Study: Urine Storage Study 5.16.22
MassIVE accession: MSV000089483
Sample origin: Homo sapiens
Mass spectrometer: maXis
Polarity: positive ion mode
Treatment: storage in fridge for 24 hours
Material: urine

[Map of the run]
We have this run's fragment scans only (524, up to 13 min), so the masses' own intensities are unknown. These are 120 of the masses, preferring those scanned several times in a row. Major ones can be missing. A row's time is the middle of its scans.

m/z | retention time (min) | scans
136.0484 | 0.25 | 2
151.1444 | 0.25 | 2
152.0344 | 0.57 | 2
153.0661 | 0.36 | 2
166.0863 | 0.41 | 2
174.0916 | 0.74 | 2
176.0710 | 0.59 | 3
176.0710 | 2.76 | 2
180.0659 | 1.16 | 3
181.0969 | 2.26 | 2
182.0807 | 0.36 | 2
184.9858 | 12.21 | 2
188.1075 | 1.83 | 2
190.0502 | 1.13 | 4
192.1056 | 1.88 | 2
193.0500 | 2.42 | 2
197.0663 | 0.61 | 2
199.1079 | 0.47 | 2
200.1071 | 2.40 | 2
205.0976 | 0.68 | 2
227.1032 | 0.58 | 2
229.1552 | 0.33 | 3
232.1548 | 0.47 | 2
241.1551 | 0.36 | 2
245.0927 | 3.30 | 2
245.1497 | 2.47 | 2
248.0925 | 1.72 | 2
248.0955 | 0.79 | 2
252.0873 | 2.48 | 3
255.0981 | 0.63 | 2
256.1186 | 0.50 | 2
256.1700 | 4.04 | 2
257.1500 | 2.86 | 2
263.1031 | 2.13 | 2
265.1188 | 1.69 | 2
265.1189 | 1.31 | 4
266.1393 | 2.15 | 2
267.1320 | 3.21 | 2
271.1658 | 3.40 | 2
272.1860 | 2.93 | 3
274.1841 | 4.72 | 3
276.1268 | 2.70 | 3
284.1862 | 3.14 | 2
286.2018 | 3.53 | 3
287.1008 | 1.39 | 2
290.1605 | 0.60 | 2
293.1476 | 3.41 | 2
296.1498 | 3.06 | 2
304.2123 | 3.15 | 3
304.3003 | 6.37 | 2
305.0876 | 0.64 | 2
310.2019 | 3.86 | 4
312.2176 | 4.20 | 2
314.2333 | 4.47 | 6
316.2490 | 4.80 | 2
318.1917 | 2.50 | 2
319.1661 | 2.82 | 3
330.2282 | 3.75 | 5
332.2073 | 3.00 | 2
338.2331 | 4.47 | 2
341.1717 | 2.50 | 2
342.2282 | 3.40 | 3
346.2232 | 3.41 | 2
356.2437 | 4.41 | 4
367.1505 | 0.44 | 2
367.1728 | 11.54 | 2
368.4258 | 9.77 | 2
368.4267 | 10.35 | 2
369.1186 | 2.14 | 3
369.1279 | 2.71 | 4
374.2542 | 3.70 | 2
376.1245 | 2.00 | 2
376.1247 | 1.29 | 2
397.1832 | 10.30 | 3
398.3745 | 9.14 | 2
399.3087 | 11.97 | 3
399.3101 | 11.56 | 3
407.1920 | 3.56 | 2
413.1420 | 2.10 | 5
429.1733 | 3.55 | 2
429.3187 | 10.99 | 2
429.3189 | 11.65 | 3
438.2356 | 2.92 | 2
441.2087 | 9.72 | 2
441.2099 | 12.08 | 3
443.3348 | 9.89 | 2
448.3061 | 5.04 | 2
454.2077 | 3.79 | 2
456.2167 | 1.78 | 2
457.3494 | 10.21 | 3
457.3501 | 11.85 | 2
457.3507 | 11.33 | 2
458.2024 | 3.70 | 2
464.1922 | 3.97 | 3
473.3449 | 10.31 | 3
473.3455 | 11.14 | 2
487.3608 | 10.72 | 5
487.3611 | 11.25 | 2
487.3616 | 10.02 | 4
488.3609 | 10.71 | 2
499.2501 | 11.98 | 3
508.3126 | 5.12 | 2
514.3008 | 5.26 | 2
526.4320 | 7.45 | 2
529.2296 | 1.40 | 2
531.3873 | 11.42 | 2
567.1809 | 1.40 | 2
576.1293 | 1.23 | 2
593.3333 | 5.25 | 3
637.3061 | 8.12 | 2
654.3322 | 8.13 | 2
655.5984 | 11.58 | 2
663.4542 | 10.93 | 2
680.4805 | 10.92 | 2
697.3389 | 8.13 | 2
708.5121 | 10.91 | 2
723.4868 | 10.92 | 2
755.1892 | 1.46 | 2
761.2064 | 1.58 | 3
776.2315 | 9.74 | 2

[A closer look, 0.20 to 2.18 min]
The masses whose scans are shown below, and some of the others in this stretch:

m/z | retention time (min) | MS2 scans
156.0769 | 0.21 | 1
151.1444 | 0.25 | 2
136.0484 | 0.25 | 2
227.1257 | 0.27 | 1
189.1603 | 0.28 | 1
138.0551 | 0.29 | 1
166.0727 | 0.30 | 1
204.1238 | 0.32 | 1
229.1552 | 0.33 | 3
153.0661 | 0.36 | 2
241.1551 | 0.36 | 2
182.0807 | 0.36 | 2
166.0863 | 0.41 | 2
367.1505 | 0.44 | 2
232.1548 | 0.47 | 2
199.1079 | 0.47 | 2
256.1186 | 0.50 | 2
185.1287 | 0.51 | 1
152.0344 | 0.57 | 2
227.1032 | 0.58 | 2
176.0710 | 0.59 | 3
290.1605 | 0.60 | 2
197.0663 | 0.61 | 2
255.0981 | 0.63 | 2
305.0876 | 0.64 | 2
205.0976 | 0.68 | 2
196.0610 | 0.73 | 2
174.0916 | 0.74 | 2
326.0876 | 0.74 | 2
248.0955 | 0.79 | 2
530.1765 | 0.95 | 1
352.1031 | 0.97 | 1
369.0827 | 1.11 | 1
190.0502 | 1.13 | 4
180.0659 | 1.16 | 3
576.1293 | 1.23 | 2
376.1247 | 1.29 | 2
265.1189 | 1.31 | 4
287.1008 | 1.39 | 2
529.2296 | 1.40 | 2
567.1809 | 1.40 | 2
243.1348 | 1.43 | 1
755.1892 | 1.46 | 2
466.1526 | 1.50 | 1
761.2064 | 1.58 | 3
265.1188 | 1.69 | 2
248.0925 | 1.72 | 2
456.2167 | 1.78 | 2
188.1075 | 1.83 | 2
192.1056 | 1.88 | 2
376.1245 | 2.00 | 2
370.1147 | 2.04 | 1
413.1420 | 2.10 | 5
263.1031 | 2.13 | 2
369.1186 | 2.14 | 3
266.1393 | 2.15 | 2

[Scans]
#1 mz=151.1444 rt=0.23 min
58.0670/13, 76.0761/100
Ion formula probably C6H19N2O2+. The call may need more than this one scan. Estimated probability 0.84.
Fragment ions: 76.0761 = C3H10NO+ (loss of C3H9NO)

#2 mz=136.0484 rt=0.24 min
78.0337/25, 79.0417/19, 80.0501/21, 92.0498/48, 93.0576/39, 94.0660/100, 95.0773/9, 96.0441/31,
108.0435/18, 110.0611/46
Small ions: 78.0337 C5H4N+.

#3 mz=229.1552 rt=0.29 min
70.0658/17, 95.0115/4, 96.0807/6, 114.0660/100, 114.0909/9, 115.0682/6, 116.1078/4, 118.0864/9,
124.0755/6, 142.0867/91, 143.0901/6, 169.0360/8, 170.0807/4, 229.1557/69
Ion formula C11H21N2O3+; adduct and structure open. This scan alone may not settle the call. Estimated probability 0.97.
Fragment ions: 229.1557 = C11H21N2O3+ (precursor); 170.0807 = C8H12NO3+ (loss of C3H9N); 142.0867 = C7H12NO2+ (loss of C4H9NO); 124.0755 = C7H10NO+; 118.0864 = C5H12NO2+; 116.1078 = C6H14NO+; 114.0909 = C6H12NO+; 96.0807 = C6H10N+; 70.0658 = C4H8N+

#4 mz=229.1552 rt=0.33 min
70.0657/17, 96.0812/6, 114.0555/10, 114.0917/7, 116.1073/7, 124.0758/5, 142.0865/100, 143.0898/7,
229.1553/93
[M]+ of C11H21N2O3; best candidate, uncertain: Tmap, CC(C(=O)N1CCCC1C(=O)[O-])[N+](C)(C)C. Estimated probability 0.68.
Structure candidates, most likely first: Tmap, CC(C(=O)N1CCCC1C(=O)[O-])[N+](C)(C)C as [M]+ (68%); C[N+](C)(C)CCC(=O)N1CCCC1C(=O)O as [M]+ (in silico) (3%); something else (29%)
Fragment ions: 229.1553 = C11H21N2O3+ (precursor); 142.0865 = C7H12NO2+ (loss of C4H9NO); 124.0758 = C7H10NO+; 116.1073 = C6H14NO+; 114.0917 = C6H12NO+; 114.0555 = C5H8NO2+; 96.0812 = C6H10N+; 70.0657 = C4H8N+

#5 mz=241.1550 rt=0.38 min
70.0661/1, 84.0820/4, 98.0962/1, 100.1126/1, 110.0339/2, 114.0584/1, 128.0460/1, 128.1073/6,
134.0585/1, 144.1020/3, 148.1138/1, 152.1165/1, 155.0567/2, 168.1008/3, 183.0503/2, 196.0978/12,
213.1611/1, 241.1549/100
Ion formula probably C12H21N2O3+. This scan alone may not settle the call. Estimated probability 0.76.
Fragment ions: 241.1549 = C12H21N2O3+ (precursor); 213.1611 = C11H21N2O2+ (loss of CO); 196.0978 = C10H14NO3+ (loss of C2H7N); 144.1020 = C7H14NO2+ (loss of C5H7NO); 128.1073 = C7H14NO+; 100.1126 = C6H14N+; 98.0962 = C6H12N+; 70.0661 = C4H8N+

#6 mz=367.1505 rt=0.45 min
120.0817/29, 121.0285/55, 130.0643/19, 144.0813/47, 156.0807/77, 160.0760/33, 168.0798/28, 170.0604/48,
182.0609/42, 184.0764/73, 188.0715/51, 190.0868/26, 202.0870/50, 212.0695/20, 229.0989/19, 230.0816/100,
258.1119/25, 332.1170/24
Possibly a dimer of the ion at 184.0764. Small ions: 156.0807 C11H10N+, 144.0813 C10H10N+, 120.0817 C8H10N+.

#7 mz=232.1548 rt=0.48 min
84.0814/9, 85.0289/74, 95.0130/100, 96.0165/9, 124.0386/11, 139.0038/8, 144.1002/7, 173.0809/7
Ion formula C11H22NO4+; adduct and structure open. This scan alone may not settle the call. Estimated probability 0.98.
Fragment ions: 173.0809 = C8H13O4+ (loss of C3H9N); 95.0130 = C5H3O2+; 85.0289 = C4H5O2+; 84.0814 = C5H10N+

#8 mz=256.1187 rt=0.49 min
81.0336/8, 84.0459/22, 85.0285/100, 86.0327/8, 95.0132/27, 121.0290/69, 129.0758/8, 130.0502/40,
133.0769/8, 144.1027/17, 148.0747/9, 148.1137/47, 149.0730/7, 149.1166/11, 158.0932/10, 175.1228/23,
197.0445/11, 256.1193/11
[M+H]+ of C12H17NO5; best candidate, uncertain: 2-furoylcarnitine, C[N+](C)(C)CC(CC(=O)[O-])OC(=O)c1ccco1. Estimated probability 0.52.
Structure candidates for C12H17NO5 [M+H]+, most likely first: 2-furoylcarnitine, C[N+](C)(C)CC(CC(=O)[O-])OC(=O)c1ccco1 (52%); something else (48%)
Fragment ions: 256.1193 = C12H18NO5+ (precursor); 197.0445 = C9H9O5+ (loss of C3H9N); 144.1027 = C7H14NO2+; 130.0502 = C5H8NO3+; 121.0290 = C7H5O2+; 95.0132 = C5H3O2+; 85.0285 = C4H5O2+; 81.0336 = C5H5O+

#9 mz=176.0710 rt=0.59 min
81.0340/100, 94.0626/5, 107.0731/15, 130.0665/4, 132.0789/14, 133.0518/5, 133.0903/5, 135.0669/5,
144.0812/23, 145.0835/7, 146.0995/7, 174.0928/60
Ion formula probably C10H10NO2+. Estimated probability 0.54.
Fragment ions: 107.0731 = C7H9N+•; 81.0340 = C5H5O+ (loss of C5H5NO)

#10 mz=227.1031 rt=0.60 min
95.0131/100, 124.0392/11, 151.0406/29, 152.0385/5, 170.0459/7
Ion C10H15N2O4+, likely [M+H]+ of C10H14N2O4; structure open. Estimated probability 0.88. Likely class: Carboxylic acids and derivatives.
Structure candidates for C10H14N2O4 [M+H]+, most likely first: N-[2-(3-hydroxypropylamino)-2-oxoethyl]furan-2-carboxamide, O=C(CNC(=O)c1ccco1)NCCCO (17%); something else (83%)
Fragment ions: 170.0459 = C7H8NO4+ (loss of C3H7N); 124.0392 = C6H6NO2+; 95.0131 = C5H3O2+

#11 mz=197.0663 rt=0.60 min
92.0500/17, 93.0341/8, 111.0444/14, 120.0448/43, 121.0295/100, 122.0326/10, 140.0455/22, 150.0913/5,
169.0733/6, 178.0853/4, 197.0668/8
Ion formula probably C7H9N4O3+. This scan alone may not settle the call.

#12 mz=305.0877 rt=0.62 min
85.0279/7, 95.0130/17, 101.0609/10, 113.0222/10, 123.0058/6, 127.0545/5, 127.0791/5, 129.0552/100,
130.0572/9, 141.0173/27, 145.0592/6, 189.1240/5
Ion formula probably C12H17O9+. This scan alone may not settle the call. Estimated probability 0.73.
Fragment ions: 129.0552 = C6H9O3+; 127.0545 = C10H7+; 101.0609 = C5H9O2+; 95.0130 = C5H3O2+; 85.0279 = C4H5O2+

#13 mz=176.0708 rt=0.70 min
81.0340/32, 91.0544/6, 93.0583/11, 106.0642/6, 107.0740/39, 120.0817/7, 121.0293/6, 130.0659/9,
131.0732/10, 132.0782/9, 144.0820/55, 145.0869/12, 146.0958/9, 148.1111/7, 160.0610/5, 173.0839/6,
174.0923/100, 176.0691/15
Ion formula probably C10H10NO2+.

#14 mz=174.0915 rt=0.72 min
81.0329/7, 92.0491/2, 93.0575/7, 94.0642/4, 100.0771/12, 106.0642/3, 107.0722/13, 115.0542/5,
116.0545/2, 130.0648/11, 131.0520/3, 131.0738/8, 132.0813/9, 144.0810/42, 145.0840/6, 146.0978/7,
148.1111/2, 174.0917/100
Ion formula C11H12NO+; adduct and structure open. This scan alone may not settle the call. Estimated probability 0.96.
Fragment ions: 174.0917 = C11H12NO+ (precursor); 144.0810 = C10H10N+ (loss of CH2O); 132.0813 = C9H10N+ (loss of C2H2O); 131.0738 = C9H9N+•; 130.0648 = C9H8N+ (loss of C2H4O); 115.0542 = C9H7+ (loss of C2H5NO); 93.0575 = C6H7N+•; 92.0491 = C6H6N+ (loss of C5H6O); 81.0329 = C5H5O+ (loss of C6H7N)

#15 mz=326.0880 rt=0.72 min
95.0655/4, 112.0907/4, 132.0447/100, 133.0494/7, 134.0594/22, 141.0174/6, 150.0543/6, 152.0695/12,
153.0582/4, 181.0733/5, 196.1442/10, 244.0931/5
Ion C14H16NO8+, likely [M+H]+ of C14H15NO8; structure open. This scan alone may not settle the call. Estimated probability 0.84.
Structure candidates for C14H15NO8 [M+H]+, most likely first: O=C1Nc2ccccc2C1OC1OC(C(=O)O)C(O)C(O)C1O (in silico) (11%); Dihyroxy-1H-indole glucuronide I, O=C(O)C1OC(Oc2cc3[nH]ccc3cc2O)C(O)C(O)C1O (6%); N#CC(OC(=O)C1OC(O)C(O)C(O)C1O)c1ccc(O)cc1 (4%); something else (79%)
Fragment ions: 150.0543 = C8H8NO2+; 134.0594 = C8H8NO+; 132.0447 = C8H6NO+

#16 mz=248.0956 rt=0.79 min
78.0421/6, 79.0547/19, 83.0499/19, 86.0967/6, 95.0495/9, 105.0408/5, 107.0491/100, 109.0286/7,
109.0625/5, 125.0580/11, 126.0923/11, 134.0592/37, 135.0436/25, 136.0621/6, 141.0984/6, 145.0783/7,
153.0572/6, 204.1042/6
Ion formula probably C10H18NO4S+. Estimated probability 0.77.
Fragment ions: 135.0436 = C8H7O2+; 109.0286 = C6H5O2+; 107.0491 = C7H7O+; 95.0495 = C6H7O+; 83.0499 = C5H7O+; 79.0547 = C6H7+

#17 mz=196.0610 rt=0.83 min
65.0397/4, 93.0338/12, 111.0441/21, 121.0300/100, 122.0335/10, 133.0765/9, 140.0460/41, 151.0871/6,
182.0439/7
Ion formula C9H10NO4+; adduct and structure open. This scan alone may not settle the call. Much of the strong signal is not assigned to this ion.

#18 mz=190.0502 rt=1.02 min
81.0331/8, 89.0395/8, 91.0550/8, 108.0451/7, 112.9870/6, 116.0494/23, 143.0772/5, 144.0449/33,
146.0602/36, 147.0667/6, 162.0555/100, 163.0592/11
[M+H]+ of C10H7NO3, probably Kynurenic acid, O=C(O)c1cc(=O)c2ccccc2[nH]1. Estimated probability 0.75. Likely class: Quinolines and derivatives.
Structure candidates for C10H7NO3 [M+H]+, most likely first: Kynurenic acid, O=C(O)c1cc(=O)c2ccccc2[nH]1 (75%); 8-hydroxy-2-quinolinecarboxylic acid, O=C(O)c1ccc2cccc(O)c2n1 (5%); something else (20%)
Fragment ions: 162.0555 = C9H8NO2+ (loss of CO); 146.0602 = C9H8NO+ (loss of CO2); 144.0449 = C9H6NO+ (loss of CH2O2); 116.0494 = C8H6N+ (loss of C2H2O3); 108.0451 = C6H6NO+ (loss of C4H2O2); 91.0550 = C7H7+ (loss of C3HNO3); 89.0395 = C7H5+; 81.0331 = C5H5O+

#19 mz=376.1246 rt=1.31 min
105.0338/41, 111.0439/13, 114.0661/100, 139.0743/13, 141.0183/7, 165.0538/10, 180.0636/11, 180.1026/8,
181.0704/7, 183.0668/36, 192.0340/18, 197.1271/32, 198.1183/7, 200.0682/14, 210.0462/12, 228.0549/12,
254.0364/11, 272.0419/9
Ion formula C15H22NO10+; adduct and structure open. This scan alone may not settle the call.

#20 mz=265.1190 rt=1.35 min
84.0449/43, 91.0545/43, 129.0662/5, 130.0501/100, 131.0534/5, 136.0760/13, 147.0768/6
Neutral formula C13H16N2O4 ([M+H]+); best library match Phenylacetylglutamine, SMILES NC(=O)CCC(NC(=O)Cc1ccccc1)C(=O)O. Compound class: Organic acids and derivatives / Carboxylic acids and derivatives.
Fragment ions: 147.0768 = C5H11N2O3+ (piece *NC(CCC(N)=O)C(=O)O); 136.0760 = C8H10NO+ (piece *NC(=O)Cc1ccccc1); 130.0501 = C5H8NO3+ (piece *C(CCC(N)=O)C(=O)O); 129.0662 = C5H9N2O2+; 91.0545 = C7H7+ benzyl/tropylium; 84.0449 = C4H6NO+

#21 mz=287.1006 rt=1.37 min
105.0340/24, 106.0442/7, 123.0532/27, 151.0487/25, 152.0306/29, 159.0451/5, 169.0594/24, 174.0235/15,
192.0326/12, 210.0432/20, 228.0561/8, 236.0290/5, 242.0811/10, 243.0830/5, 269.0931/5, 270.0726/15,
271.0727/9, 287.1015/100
Comes out with scan 20, and together they fit one molecule, C13H16N2O4, as [M+H]+ there and [M+Na]+ here. So this ion is probably C13H16N2NaO4+.

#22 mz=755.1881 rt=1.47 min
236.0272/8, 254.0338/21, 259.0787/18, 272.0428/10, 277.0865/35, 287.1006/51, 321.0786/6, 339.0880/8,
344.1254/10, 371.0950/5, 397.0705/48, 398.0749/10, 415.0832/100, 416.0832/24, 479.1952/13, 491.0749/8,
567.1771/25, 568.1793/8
Candidate ion formulas, none certain: C23H40N4O22P+ 0.14.

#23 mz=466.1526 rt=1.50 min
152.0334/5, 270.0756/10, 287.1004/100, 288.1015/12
No annotation.

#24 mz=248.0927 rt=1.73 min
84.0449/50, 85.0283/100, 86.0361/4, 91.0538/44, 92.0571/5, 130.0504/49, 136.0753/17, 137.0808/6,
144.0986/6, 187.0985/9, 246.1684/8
Ion C13H14NO4+, likely [M+H]+ of C13H13NO4; structure open. Estimated probability 0.74.
Fragment ions: 136.0753 = C8H10NO+; 130.0504 = C5H8NO3+; 91.0538 = C7H7+; 85.0283 = C4H5O2+; 84.0449 = C4H6NO+

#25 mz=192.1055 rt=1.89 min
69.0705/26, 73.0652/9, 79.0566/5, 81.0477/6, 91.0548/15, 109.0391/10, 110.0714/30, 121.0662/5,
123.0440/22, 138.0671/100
Ion formula probably C8H18NO2S+. The call may need more than this one scan. Much of the strong signal is not assigned to this ion.

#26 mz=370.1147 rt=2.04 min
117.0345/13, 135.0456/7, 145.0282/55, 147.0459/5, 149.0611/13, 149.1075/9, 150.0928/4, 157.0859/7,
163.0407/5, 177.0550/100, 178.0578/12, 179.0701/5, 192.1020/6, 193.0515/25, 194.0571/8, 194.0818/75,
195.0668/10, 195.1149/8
Ion C16H20NO9+, likely [M+H]+ of C16H19NO9; structure open. Estimated probability 0.80.
Structure candidates for C16H19NO9 [M+H]+, most likely first: COc1cc(C=CC(N)=O)ccc1OC1OC(C(=O)O)C(O)C(O)C1O (in silico) (14%); something else (86%)
Fragment ions: 194.0818 = C10H12NO3+; 192.1020 = C11H14NO2+; 179.0701 = C10H11O3+; 177.0550 = C10H9O3+; 157.0859 = C8H13O3+; 145.0282 = C9H5O2+; 117.0345 = C8H5O+

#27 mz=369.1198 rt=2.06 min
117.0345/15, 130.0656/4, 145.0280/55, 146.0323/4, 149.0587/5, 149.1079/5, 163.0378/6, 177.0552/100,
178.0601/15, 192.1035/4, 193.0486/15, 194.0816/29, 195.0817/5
Tentatively 4-Feruloylquinic acid, COc1cc(C=CC(=O)OC2C(O)CC(O)(C(=O)O)CC2O)ccc1O or a related isomer (C17H20O9, [M+H]+). This scan alone may not settle the call. Estimated probability 0.51.
Fragment ions: 195.0817 = C14H11O+; 177.0552 = C10H9O3+; 145.0280 = C9H5O2+; 117.0345 = C8H5O+

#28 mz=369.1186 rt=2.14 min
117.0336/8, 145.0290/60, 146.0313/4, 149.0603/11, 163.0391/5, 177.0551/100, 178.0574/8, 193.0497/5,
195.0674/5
[M+H]+ of C17H20O9; best candidate, uncertain: 3-O-Feruloylquinic acid, COc1cc(C=CC(=O)OC2CC(O)(C(=O)O)CC(O)C2O)ccc1O. Estimated probability 0.68. Likely class: Organooxygen compounds.
Structure candidates for C17H20O9 [M+H]+, most likely first: 3-O-Feruloylquinic acid, COc1cc(C=CC(=O)OC2CC(O)(C(=O)O)CC(O)C2O)ccc1O (68%); COc1ccc(C=CC(=O)OC2CC(O)(C(=O)O)CC(O)C2O)cc1O (8%); 4-Feruloylquinic acid, COc1cc(C=CC(=O)OC2C(O)CC(O)(C(=O)O)CC2O)ccc1O (4%); something else (20%)
Fragment ions: 193.0497 = C10H9O4+; 177.0551 = C10H9O3+; 163.0391 = C9H7O3+; 149.0603 = C9H9O2+; 145.0290 = C9H5O2+; 117.0336 = C8H5O+

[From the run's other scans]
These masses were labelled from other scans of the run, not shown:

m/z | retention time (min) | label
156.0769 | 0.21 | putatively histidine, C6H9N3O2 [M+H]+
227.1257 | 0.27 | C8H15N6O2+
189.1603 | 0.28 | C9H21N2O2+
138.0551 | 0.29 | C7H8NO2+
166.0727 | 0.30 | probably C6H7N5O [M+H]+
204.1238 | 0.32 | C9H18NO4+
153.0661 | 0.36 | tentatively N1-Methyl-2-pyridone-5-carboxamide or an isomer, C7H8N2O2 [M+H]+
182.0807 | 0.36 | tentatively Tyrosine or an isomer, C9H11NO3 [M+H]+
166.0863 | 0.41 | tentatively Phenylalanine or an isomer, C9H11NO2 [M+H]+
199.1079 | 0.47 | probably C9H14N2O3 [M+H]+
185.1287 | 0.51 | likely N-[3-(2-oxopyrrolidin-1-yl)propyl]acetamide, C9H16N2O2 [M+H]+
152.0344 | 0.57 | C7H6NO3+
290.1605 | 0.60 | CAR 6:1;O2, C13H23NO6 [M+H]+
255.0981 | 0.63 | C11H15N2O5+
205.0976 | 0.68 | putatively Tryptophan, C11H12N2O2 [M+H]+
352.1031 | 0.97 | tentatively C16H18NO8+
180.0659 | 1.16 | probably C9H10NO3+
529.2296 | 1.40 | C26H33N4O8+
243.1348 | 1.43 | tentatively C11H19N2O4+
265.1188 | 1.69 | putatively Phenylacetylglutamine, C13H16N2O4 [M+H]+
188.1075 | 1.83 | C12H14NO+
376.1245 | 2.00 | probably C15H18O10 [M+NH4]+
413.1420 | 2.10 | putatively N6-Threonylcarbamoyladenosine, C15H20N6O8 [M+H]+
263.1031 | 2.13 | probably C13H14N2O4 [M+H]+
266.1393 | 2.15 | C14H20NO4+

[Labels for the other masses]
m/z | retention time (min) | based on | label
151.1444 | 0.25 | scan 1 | tentatively C6H19N2O2+
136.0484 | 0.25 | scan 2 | unassigned
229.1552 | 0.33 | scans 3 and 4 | tentatively Tmap, C11H21N2O3 [M]+
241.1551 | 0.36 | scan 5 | tentatively C12H21N2O3+
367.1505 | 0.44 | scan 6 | unassigned
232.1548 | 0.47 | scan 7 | probably C11H22NO4+
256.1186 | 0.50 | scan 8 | tentatively 2-furoylcarnitine, C12H17NO5 [M+H]+
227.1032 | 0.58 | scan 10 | probably C10H14N2O4 [M+H]+
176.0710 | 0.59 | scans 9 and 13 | tentatively C10H10NO2+
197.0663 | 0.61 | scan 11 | tentatively C7H9N4O3+
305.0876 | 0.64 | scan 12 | tentatively C12H17O9+
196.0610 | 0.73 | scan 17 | probably C9H10NO4+ (the spectrum may be mixed)
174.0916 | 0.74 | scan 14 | probably C11H12NO+
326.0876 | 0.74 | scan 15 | probably C14H15NO8 [M+H]+
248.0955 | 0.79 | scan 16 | tentatively C10H18NO4S+
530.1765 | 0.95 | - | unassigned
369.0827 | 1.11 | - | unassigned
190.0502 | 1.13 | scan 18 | likely Kynurenic acid, C10H7NO3 [M+H]+
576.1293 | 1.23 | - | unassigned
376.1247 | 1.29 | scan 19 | probably C15H22NO10+
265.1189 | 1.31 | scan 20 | putatively Phenylacetylglutamine, C13H16N2O4 [M+H]+
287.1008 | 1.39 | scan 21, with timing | probably [M+Na]+ of the molecule that gives 265.1189 (putatively Phenylacetylglutamine)
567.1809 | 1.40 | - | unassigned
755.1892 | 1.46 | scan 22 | unassigned
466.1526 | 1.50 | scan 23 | unassigned
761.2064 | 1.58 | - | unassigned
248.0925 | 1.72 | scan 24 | probably C13H13NO4 [M+H]+
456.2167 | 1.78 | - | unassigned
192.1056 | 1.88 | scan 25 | tentatively C8H18NO2S+ (the spectrum may be mixed)
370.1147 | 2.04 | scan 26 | probably C16H19NO9 [M+H]+
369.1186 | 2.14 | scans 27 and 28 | tentatively 4-Feruloylquinic acid or an isomer, C17H20O9 [M+H]+

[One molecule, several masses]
- At 1.31 min, 2 masses probably come from one molecule, putatively Phenylacetylglutamine (C13H16N2O4): 265.1189 [M+H]+ and 287.1008 [M+Na]+.